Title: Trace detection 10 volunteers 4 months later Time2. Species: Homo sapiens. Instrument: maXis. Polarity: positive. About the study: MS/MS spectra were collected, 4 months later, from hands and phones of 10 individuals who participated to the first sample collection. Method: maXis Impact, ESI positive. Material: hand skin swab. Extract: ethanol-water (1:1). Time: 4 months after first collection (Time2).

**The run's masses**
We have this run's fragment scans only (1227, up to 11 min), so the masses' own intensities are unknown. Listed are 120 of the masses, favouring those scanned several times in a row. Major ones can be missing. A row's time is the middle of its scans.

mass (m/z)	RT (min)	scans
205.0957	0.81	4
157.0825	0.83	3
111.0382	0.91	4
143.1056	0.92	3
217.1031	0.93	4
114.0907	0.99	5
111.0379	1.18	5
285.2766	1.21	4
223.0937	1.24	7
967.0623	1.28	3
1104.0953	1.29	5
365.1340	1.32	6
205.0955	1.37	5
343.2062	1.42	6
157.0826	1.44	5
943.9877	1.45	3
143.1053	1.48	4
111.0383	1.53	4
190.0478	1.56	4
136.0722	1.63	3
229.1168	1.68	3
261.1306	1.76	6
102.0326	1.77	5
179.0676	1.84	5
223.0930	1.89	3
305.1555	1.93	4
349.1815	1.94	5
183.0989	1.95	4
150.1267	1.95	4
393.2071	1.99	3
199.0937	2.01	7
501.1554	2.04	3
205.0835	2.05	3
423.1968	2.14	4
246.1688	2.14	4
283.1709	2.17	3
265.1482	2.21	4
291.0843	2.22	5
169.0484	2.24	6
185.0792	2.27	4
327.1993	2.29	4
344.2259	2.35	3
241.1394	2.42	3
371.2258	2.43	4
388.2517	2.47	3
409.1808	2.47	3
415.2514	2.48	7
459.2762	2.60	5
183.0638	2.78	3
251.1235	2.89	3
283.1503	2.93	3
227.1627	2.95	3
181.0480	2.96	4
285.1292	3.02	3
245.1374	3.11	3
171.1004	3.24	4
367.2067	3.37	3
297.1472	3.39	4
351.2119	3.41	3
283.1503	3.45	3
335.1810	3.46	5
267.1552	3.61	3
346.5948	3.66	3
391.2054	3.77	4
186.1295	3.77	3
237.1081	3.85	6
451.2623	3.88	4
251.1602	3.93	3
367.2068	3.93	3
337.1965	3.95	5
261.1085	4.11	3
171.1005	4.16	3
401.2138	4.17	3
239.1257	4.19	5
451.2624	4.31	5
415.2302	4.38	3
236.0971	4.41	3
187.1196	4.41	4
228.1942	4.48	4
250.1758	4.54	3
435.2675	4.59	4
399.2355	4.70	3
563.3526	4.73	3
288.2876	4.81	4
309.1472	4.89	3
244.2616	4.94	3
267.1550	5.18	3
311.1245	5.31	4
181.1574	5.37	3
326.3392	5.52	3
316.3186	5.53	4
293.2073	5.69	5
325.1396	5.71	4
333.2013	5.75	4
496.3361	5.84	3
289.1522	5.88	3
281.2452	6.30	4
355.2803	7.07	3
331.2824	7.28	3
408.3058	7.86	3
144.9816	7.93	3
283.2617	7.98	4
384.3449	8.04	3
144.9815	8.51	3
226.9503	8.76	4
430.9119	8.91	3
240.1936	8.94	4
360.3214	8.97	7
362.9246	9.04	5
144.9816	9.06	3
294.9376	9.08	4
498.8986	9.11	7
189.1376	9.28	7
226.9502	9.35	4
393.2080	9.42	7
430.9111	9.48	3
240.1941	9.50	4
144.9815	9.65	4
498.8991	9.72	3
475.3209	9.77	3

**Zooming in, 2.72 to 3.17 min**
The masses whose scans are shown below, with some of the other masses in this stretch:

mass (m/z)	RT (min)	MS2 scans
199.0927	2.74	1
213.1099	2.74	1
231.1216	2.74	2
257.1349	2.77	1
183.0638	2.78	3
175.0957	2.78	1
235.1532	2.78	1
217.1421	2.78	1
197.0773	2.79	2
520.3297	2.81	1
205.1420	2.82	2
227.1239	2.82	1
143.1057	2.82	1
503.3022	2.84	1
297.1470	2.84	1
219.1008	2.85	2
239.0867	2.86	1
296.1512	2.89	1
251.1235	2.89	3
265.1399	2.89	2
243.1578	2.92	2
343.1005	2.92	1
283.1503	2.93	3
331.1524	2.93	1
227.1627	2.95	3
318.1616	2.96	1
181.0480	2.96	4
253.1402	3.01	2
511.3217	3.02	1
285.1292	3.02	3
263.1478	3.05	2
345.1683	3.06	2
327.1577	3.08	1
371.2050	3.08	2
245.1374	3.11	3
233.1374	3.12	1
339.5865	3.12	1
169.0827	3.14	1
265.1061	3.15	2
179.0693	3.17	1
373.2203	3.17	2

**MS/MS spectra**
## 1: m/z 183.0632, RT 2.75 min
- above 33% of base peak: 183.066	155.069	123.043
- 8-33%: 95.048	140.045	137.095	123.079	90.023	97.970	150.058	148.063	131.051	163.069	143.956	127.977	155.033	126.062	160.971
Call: Composition C9H11O4+; not identified further. This scan alone may not settle the call. Estimated probability 0.95.
Annotated peaks:
183.066 C9H11O4+ precursor
155.069 C8H11O3+ loss of CO
155.033 C7H7O4+ loss of C2H4
123.043 C7H7O2+ loss of C2H4O2
95.048 C6H7O+ loss of C3H4O3
Candidates for C9H10O4 [M+H]+, with the chance of each:
Syringaldehyde, COc1cc(C=O)cc(OC)c1O 0.21
2-hydroxy-4,6-dimethoxybenzaldehyde, COc1cc(O)c(C=O)c(OC)c1 0.03
other 0.76

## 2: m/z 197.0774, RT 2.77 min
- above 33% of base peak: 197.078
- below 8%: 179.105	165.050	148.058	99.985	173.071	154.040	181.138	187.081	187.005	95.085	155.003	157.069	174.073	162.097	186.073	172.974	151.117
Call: Tentative composition C8H14NaO4+. Another ion of the same compound would help confirm this.

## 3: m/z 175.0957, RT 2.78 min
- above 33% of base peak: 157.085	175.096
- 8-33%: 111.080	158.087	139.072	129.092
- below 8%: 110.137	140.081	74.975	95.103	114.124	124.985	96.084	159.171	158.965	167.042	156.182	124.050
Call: C8H15O4+; most likely C8H14O4 as [M+H]+. No structure assigned. This scan alone may not settle the call. Estimated probability 0.89.
Annotated peaks:
175.096 C8H15O4+ precursor
157.085 C8H13O3+ loss of H2O
129.092 C7H13O2+ loss of CH2O2
111.080 C7H11O+ loss of CH2O2 + H2O
Candidates for C8H14O4 [M+H]+, with the chance of each:
Suberic acid, O=C(O)CCCCCCC(=O)O 0.12
other 0.88

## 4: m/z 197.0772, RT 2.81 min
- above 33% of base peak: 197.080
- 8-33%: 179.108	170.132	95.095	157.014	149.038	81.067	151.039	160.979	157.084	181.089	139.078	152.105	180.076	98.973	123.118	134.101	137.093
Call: Appears at about the same time as scan 3, and together they fit one molecule, C8H14O4, as [M+H]+ there and [M+Na]+ here. So this ion is probably C8H14NaO4+.

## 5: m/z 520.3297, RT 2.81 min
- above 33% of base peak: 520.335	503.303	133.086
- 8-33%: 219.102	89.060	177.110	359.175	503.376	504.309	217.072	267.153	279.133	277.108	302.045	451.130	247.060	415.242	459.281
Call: Composition C22H50NO12+; not identified further. Estimated probability 0.91. Likely class: Organooxygen compounds. This scan alone may not settle the call.
Annotated peaks:
520.335 C22H50NO12+ precursor
503.303 C22H47O12+ loss of NH3
459.281 C20H43O11+ loss of C2H7NO
277.108 C15H17O5+
219.102 C13H15O3+
217.072 C9H13O6+
177.110 C8H17O4+
133.086 C6H13O3+
89.060 C4H9O2+

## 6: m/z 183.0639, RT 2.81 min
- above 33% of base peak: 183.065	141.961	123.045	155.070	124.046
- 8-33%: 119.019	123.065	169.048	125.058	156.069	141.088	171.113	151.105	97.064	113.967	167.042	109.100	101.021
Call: Composition C9H11O4+; not identified further. This scan alone may not settle the call.

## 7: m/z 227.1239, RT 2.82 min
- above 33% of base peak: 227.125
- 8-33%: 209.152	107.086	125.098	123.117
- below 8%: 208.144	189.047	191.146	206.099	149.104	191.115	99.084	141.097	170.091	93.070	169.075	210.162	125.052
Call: Composition C10H20NaO4+; not identified further. Another ion of the same compound would help confirm this.

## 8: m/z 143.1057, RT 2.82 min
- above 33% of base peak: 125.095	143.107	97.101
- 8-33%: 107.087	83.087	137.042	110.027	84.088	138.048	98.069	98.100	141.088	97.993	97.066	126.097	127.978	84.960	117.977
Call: C8H15O2+; most likely C8H14O2 as [M+H]+. No structure assigned. This scan alone may not settle the call. Estimated probability 0.89.
Annotated peaks:
143.107 C8H15O2+ precursor
125.095 C8H13O+ loss of H2O
107.087 C8H11+ loss of 2 H2O
97.101 C7H13+ loss of CH2O2
97.066 C6H9O+ loss of C2H6O
Candidates for C8H14O2 [M+H]+, with the chance of each:
gamma-Octanolactone, CCCCC1CCC(=O)O1 0.08
CCCC1CCCC(=O)O1 0.04
other 0.88

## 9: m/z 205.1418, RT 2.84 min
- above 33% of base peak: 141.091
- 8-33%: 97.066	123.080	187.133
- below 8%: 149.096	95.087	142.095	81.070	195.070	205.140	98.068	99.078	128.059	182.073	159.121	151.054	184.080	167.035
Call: C10H21O4+; most likely C10H20O4 as [M+H]+. No structure assigned. Estimated probability 0.94.
Annotated peaks:
187.133 C10H19O3+ loss of H2O
141.091 C8H13O2+
123.080 C8H11O+
97.066 C6H9O+
95.087 C7H11+
81.070 C6H9+

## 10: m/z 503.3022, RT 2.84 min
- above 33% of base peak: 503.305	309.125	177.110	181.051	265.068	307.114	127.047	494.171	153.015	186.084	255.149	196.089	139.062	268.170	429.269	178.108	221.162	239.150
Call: Tentative composition C22H47O12+. This scan alone may not settle the call. Much of the strong signal is not assigned to this ion.

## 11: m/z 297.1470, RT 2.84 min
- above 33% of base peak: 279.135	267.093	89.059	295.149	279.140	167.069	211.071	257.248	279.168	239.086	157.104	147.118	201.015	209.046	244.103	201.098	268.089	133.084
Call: Tentative composition C19H21O3+. This scan alone may not settle the call. Much of the strong signal is not assigned to this ion.

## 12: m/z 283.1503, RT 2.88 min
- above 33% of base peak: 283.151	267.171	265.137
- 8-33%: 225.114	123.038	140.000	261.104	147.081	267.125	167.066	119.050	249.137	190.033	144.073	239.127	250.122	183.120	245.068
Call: Tentative composition C15H23O5+. This scan alone may not settle the call. Much of the strong signal is not assigned to this ion.

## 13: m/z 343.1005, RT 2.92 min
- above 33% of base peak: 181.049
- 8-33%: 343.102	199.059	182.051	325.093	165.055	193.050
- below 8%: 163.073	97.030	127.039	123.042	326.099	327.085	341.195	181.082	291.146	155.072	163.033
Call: Composition C15H19O9+; not identified further. Estimated probability 0.99.
Annotated peaks:
343.102 C15H19O9+ precursor
325.093 C15H17O8+ loss of H2O
199.059 C9H11O5+ loss of C6H8O4
193.050 C10H9O4+ loss of C5H10O5
181.049 C9H9O4+ loss of C6H10O5
165.055 C9H9O3+ loss of C6H10O6
127.039 C6H7O3+
123.042 C7H7O2+

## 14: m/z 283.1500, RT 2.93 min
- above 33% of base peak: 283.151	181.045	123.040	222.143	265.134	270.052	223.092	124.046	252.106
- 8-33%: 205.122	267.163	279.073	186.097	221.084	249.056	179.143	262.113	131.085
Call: Tentative composition C15H23O5+. This scan alone may not settle the call. Much of the strong signal is not assigned to this ion.

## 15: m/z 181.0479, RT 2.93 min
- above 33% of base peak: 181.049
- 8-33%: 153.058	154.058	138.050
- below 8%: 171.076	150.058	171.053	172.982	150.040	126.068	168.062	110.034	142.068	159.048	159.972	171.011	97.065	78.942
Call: Tentative composition C9H9O4+. This scan alone may not settle the call.

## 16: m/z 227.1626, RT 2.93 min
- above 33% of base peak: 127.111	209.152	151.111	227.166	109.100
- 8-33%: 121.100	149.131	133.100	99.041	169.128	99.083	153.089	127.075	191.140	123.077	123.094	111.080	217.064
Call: Tentative composition C13H23O3+. Estimated probability 0.59.
Annotated peaks:
227.166 C13H23O3+ precursor
209.152 C13H21O2+ loss of H2O
153.089 C9H13O2+ loss of C4H10O
151.111 C10H15O+ loss of C3H8O2
149.131 C11H17+ loss of C2H6O3
133.100 C10H13+
127.111 C8H15O+ loss of C5H8O2
127.075 C7H11O2+ loss of C6H12O
121.100 C9H13+ loss of C4H10O3
111.080 C7H11O+ loss of C6H12O2
109.100 C8H13+ loss of C5H10O3
Candidates for C13H22O3 [M+H]+, with the chance of each:
6,6-dimethyl-2,5,10-undecanetrione, CC(=O)CCCC(C)(C)C(=O)CCC(C)=O 0.15
other 0.85

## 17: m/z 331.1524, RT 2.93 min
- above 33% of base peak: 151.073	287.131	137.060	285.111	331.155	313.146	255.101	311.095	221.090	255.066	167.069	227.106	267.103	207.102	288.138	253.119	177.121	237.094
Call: Tentative composition C19H23O5+. This scan alone may not settle the call.

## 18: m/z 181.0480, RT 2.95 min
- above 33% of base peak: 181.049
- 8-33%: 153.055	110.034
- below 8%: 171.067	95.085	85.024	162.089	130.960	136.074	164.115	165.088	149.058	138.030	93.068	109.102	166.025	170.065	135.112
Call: Tentative composition C9H9O4+. This scan alone may not settle the call.

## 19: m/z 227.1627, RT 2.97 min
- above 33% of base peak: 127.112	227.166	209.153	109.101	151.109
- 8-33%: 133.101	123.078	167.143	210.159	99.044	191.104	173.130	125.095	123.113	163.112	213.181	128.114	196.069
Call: C13H23O3+; most likely C13H22O3 as [M+H]+. No structure assigned. Estimated probability 0.90.
Annotated peaks:
227.166 C13H23O3+ precursor
209.153 C13H21O2+ loss of H2O
167.143 C11H19O+ loss of C2H4O2
163.112 C11H15O+
133.101 C10H13+
127.112 C8H15O+ loss of C5H8O2
125.095 C8H13O+ loss of C5H10O2
109.101 C8H13+ loss of C5H10O3
99.044 C5H7O2+ loss of C8H16O

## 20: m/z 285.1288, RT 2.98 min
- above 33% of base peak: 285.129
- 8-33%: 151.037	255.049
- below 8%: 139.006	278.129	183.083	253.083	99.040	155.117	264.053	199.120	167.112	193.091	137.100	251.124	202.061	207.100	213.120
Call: Tentative composition C12H22NaO6+. Another ion of the same compound would help confirm this.

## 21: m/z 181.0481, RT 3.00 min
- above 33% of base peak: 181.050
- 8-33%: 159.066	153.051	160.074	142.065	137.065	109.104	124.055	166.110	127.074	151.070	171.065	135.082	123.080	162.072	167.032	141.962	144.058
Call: Tentative composition C9H9O4+. This scan alone may not settle the call. Much of the strong signal is not assigned to this ion.

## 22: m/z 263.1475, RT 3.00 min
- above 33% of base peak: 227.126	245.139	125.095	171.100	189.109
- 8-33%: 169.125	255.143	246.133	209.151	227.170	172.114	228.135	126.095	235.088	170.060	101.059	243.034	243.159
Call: Probably MG 9:1;O2, C12H22O6, as [M+H]+.

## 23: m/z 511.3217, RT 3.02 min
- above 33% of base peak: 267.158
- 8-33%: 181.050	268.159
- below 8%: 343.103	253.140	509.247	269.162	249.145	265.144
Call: Composition C26H48NaO8+; not identified further. Estimated probability 0.98.
Annotated peaks:
181.050 C9H9O4+

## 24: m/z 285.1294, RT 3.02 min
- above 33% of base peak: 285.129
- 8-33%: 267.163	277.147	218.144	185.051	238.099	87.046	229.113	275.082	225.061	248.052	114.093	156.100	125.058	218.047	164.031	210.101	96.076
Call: Comes out with scan 22, and together they fit one molecule, C12H22O6, as [M+H]+ there and [M+Na]+ here. The ion is then C12H22NaO6+.

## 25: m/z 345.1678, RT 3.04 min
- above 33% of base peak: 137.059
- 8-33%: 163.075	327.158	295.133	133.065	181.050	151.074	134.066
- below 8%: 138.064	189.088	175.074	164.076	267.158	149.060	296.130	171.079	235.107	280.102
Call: Tentatively Secoisolariciresinol, COc1cc(CC(CO)C(CO)Cc2ccc(O)c(OC)c2)ccc1O (C20H26O6, [M+H-H2O]+). Estimated probability 0.57. Likely class: Dibenzylbutane lignans.
Annotated peaks:
327.158 C20H23O4+ loss of H2O
295.133 C19H19O3+
181.050 C9H9O4+ loss of C11H16O
175.074 C11H11O2+ loss of C9H14O3
171.079 C12H11O+ loss of C8H14O4
163.075 C10H11O2+ loss of C10H14O3
151.074 C9H11O2+ loss of C11H14O3
149.060 C9H9O2+ loss of C11H16O3
137.059 C8H9O2+
133.065 C9H9O+
Candidates, with the chance of each:
Secoisolariciresinol, COc1cc(CC(CO)C(CO)Cc2ccc(O)c(OC)c2)ccc1O as [M+H-H2O]+ 0.57
3,4-Divanillyltetrahydrofuran, COc1cc(CC2COCC2Cc2ccc(O)c(OC)c2)ccc1O as [M+H]+ 0.20
other 0.23

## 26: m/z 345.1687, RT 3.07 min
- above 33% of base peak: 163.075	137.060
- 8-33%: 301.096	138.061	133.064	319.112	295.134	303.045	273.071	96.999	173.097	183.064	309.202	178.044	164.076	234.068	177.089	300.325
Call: Composition C20H25O5+; not identified further. Much of the strong signal is not assigned to this ion.

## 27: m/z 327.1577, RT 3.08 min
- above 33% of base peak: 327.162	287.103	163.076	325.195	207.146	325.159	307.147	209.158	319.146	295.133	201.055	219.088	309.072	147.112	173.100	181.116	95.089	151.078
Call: Tentative composition C20H23O4+. This scan alone may not settle the call. Much of the strong signal is not assigned to this ion.

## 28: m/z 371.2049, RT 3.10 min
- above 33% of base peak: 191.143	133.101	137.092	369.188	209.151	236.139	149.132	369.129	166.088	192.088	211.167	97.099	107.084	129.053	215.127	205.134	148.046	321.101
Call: Tentative composition C19H31O7+. This scan alone may not settle the call.

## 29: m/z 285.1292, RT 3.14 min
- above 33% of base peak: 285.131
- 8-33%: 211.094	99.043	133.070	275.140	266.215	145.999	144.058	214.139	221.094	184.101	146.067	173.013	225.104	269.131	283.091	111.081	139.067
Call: Comes out with scan 22, and the two masses fit one molecule, C12H22O6, as [M+H]+ there and [M+Na]+ here. That would make the ion C12H22NaO6+.

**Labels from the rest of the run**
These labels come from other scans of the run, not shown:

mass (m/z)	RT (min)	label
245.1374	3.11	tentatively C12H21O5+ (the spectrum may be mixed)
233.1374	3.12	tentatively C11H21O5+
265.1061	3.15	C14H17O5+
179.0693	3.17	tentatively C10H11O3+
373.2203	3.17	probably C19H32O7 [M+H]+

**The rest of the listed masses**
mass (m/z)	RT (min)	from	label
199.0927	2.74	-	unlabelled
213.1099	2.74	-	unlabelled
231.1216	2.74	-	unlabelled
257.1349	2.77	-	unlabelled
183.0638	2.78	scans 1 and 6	probably C9H11O4+
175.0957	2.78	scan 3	probably C8H14O4 [M+H]+
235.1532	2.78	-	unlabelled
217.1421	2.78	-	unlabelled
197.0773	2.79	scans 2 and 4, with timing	probably [M+Na]+ of the molecule that gives 175.0957 (C8H14O4)
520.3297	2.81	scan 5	probably C22H50NO12+
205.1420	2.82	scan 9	probably C10H20O4 [M+H]+
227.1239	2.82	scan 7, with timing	probably [M+Na]+ of the molecule that gives 205.1420 (C10H20O4)
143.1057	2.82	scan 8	probably C8H14O2 [M+H]+
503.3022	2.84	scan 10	tentatively C22H47O12+ (the spectrum may be mixed), in a PEG-type series, so probably a contaminant
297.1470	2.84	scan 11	tentatively C19H21O3+ (the spectrum may be mixed)
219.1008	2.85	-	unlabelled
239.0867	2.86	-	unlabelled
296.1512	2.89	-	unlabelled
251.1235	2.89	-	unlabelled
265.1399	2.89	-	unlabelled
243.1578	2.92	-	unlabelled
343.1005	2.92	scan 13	C15H19O9+
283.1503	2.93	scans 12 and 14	tentatively C15H23O5+ (the spectrum may be mixed)
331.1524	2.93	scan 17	tentatively C19H23O5+
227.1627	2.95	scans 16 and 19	probably C13H22O3 [M+H]+
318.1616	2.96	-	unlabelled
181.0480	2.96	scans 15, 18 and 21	tentatively C9H9O4+
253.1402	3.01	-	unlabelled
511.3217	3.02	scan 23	C26H48NaO8+
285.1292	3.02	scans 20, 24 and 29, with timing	probably [M+Na]+ of the molecule that gives 263.1478 (likely MG 9:1;O2)
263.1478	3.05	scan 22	likely MG 9:1;O2, C12H22O6 [M+H]+
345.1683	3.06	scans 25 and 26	tentatively Secoisolariciresinol, C20H26O6 [M+H-H2O]+
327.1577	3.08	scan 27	tentatively C20H23O4+ (the spectrum may be mixed)
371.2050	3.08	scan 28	tentatively C19H31O7+
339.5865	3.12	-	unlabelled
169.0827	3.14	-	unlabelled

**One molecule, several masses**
- At 2.78 min, 2 masses probably come from one molecule, C8H14O4: 175.0957 [M+H]+ and 197.0773 [M+Na]+.
- At 2.82 min, 2 masses probably come from one molecule, C10H20O4: 205.1420 [M+H]+ and 227.1239 [M+Na]+.
- At 3.05 min, 2 masses probably come from one molecule, likely MG 9:1;O2 (C12H22O6): 263.1478 [M+H]+ and 285.1292 [M+Na]+.